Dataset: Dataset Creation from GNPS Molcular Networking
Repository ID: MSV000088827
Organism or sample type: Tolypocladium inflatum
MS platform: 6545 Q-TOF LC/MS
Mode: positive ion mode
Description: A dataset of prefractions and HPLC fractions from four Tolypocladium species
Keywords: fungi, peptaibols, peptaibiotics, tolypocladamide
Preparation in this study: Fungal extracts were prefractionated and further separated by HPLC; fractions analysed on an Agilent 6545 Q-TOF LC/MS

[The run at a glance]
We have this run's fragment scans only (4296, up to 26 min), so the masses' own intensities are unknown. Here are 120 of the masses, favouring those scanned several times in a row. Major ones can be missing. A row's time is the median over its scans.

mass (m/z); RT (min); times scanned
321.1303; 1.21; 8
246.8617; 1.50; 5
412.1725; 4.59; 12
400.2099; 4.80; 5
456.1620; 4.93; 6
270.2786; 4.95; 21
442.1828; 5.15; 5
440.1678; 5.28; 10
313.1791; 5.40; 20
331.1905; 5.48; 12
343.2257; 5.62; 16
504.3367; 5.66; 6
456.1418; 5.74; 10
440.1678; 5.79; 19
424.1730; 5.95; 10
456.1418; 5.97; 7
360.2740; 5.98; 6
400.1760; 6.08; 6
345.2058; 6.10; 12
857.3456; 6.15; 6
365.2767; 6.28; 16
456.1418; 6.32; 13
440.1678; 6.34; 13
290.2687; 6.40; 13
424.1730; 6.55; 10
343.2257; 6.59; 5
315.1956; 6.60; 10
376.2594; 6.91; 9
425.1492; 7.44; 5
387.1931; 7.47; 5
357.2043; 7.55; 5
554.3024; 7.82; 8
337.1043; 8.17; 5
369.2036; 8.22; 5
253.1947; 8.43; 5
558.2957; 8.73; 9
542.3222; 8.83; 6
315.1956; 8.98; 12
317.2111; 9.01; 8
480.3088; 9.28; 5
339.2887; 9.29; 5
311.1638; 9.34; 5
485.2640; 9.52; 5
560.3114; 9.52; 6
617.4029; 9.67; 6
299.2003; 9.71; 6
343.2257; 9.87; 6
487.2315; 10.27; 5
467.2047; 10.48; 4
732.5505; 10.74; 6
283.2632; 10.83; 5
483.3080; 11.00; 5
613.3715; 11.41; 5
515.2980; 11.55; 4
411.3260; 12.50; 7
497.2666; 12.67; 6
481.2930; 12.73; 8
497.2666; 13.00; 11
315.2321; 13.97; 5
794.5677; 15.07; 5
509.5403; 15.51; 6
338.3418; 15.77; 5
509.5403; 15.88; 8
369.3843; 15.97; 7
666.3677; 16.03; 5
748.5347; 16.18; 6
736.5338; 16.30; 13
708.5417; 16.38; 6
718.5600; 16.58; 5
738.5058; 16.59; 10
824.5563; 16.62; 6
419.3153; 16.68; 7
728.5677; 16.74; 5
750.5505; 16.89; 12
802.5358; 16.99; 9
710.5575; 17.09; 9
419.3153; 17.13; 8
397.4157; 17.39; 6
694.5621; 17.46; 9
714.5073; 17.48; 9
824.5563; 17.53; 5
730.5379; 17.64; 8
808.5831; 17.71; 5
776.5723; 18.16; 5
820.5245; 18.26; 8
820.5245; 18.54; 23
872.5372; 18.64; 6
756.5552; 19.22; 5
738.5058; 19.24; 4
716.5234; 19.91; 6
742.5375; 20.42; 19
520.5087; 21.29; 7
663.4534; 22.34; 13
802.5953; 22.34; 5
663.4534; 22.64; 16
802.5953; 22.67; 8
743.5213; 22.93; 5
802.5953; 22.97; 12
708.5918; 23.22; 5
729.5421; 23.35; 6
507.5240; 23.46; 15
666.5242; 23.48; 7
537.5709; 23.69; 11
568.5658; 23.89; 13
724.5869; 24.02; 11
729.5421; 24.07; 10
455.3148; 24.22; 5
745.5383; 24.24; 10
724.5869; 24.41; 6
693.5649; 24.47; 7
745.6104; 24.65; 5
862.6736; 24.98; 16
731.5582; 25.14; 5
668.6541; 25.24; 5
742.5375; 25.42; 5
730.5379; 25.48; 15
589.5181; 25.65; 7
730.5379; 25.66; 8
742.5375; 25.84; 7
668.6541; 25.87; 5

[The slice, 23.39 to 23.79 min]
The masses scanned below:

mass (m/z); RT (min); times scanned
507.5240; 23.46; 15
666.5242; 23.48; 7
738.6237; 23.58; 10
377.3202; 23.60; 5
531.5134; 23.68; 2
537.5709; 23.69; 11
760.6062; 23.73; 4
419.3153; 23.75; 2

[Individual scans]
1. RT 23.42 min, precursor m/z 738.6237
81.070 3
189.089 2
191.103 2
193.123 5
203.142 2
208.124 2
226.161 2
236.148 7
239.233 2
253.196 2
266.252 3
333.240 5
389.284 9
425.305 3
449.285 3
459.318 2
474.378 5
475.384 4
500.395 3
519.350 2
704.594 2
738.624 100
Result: Ion formula probably C44H84NO7+.

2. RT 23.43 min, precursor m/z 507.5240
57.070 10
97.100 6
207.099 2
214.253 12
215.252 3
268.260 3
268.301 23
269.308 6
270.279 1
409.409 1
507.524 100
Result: The ion is C33H67N2O+.

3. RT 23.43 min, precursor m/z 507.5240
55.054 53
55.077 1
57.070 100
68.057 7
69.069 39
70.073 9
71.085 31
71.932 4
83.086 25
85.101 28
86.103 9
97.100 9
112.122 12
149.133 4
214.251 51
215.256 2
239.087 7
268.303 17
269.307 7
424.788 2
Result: The ion is C33H67N2O+. This scan alone may not settle the call.

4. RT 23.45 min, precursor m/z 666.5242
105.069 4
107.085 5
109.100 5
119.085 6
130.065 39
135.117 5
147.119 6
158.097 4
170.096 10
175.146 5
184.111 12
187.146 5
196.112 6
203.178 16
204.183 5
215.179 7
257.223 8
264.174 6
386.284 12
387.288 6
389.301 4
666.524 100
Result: By mass alone: 170.096 C12H12N+, 135.117 C10H15+, 130.065 C9H8N+, 119.085 C9H11+, 107.085 C8H11+.

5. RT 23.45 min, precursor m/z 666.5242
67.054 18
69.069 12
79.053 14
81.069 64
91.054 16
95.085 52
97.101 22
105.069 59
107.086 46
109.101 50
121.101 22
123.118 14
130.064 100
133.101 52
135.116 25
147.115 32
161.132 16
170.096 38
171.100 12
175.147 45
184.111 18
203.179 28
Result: By mass alone: 170.096 C12H12N+, 135.116 C10H15+, 109.101 C8H13+, 107.086 C8H11+, 95.085 C7H11+.

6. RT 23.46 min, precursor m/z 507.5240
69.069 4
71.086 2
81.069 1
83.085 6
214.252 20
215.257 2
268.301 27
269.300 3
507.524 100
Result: The ion is C33H67N2O+. This scan alone may not settle the call.

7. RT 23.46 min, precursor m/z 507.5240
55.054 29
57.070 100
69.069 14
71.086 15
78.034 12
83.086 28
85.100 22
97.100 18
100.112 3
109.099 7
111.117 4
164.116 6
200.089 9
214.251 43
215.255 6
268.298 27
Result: The ion is C33H67N2O+. This scan alone may not settle the call.

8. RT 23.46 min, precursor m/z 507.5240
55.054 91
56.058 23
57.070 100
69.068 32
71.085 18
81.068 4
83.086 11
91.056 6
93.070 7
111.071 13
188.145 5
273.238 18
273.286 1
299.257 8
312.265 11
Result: Likely formula C33H66N2O ([M+H]+, ion C33H67N2O+). This scan alone may not settle the call.
Structure candidates for C33H66N2O [M+H]+, most likely first:
18% CCCCCCCCC=CCCCCCCCCNC(=O)NCCCCCCCCCCCCCC (in silico)
82% not listed

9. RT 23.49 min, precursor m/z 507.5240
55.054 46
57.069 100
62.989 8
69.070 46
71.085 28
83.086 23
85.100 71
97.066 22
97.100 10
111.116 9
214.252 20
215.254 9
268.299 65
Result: The ion is C33H67N2O+.

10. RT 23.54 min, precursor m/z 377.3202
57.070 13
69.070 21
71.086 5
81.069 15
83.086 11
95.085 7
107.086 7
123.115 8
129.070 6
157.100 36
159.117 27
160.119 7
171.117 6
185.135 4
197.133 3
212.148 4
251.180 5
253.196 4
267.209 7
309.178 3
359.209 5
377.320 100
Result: The ion is C28H41+.
Structure candidates for C28H44O2 [M+H-2H2O]+, most likely first:
6% CC1=C(C=CC2=CCCC3(C)C2CCC3C(C)C=CC(C)C(C)C)CC(O)CC1O
5% CC(C)C(C)C=CC(C)C1CCC2C3=C(CCC21C)C1(C)CCC(O)CC1(O)C=C3 (in silico)
89% not listed

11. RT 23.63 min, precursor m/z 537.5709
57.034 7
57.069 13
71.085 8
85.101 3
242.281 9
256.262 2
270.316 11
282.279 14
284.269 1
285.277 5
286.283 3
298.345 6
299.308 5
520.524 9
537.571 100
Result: By mass alone: 85.101 C6H13+, 57.034 C3H5O+.

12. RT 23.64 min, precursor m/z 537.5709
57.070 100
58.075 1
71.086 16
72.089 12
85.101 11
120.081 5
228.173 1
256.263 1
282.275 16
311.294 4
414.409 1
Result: Candidate ion formulas, none certain: C35H73N2O+ 0.22. By mass alone: 120.081 C8H10N+, 85.101 C6H13+, 71.086 C5H11+, 57.070 C4H9+.

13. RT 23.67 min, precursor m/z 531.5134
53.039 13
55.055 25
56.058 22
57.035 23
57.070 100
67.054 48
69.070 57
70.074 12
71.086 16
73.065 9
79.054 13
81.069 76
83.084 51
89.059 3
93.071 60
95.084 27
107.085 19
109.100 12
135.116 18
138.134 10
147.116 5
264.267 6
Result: Ion formula probably C36H67O2+.

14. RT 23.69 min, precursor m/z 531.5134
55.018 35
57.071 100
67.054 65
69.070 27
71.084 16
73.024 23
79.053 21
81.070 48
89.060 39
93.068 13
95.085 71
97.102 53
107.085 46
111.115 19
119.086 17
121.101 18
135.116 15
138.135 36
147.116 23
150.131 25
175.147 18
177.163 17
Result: Ion formula probably C36H67O2+.

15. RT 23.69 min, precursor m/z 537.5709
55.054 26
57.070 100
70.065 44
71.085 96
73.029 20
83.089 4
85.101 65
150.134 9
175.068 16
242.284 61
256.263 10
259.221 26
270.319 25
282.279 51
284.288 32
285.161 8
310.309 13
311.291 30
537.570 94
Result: By mass alone: 71.085 C5H11+, 70.065 C4H8N+, 57.070 C4H9+, 55.054 C4H7+.

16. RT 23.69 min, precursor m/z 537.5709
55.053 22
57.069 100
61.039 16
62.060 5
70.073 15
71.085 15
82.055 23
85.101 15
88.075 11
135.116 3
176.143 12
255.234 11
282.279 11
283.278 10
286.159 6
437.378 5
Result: Candidate ion formulas, none certain: C35H73N2O+ 0.09. By mass alone: 85.101 C6H13+, 71.085 C5H11+, 62.060 C2H8NO+, 57.069 C4H9+.

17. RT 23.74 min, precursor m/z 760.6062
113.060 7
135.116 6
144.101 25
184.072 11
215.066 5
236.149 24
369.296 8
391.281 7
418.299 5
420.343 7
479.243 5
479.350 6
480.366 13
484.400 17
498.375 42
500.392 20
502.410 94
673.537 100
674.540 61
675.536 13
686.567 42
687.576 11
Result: DGTS 36:4, C46H81NO7, [M+H]+; DGTS or DGTA betaine lipid by its class-specific fragments.

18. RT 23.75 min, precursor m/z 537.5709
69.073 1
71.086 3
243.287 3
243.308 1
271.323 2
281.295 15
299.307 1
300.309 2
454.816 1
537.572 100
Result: Candidate ion formulas, none certain: C35H73N2O+ 0.09. By mass alone: 71.086 C5H11+.

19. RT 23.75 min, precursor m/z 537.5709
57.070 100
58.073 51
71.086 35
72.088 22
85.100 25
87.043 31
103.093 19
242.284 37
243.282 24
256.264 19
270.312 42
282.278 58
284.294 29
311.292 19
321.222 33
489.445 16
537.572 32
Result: By mass alone: 71.086 C5H11+, 57.070 C4H9+.

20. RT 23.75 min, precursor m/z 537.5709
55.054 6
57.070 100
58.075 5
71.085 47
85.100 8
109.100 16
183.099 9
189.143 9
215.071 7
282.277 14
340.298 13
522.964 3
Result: By mass alone: 57.070 C4H9+, 55.054 C4H7+.

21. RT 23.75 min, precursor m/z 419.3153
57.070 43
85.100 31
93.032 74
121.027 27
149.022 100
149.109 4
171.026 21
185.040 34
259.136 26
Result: The ion is C26H43O4+. This scan alone may not settle the call. Much of the strong signal is not assigned to this ion.

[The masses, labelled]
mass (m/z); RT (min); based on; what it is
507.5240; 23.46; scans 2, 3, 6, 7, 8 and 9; probably C33H66N2O [M+H]+
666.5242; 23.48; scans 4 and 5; unknown
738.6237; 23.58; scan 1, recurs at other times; tentatively C44H84NO7+ (perhaps background, or a peak's tail)
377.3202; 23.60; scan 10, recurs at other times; C28H41+ (perhaps background, or a peak's tail)
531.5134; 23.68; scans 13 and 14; tentatively C36H67O2+
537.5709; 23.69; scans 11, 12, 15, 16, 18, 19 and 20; unknown
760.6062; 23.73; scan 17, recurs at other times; DGTS 36:4, C46H81NO7 [M+H]+ (perhaps background, or a peak's tail)
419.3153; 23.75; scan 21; probably C26H43O4+ (the spectrum may be mixed)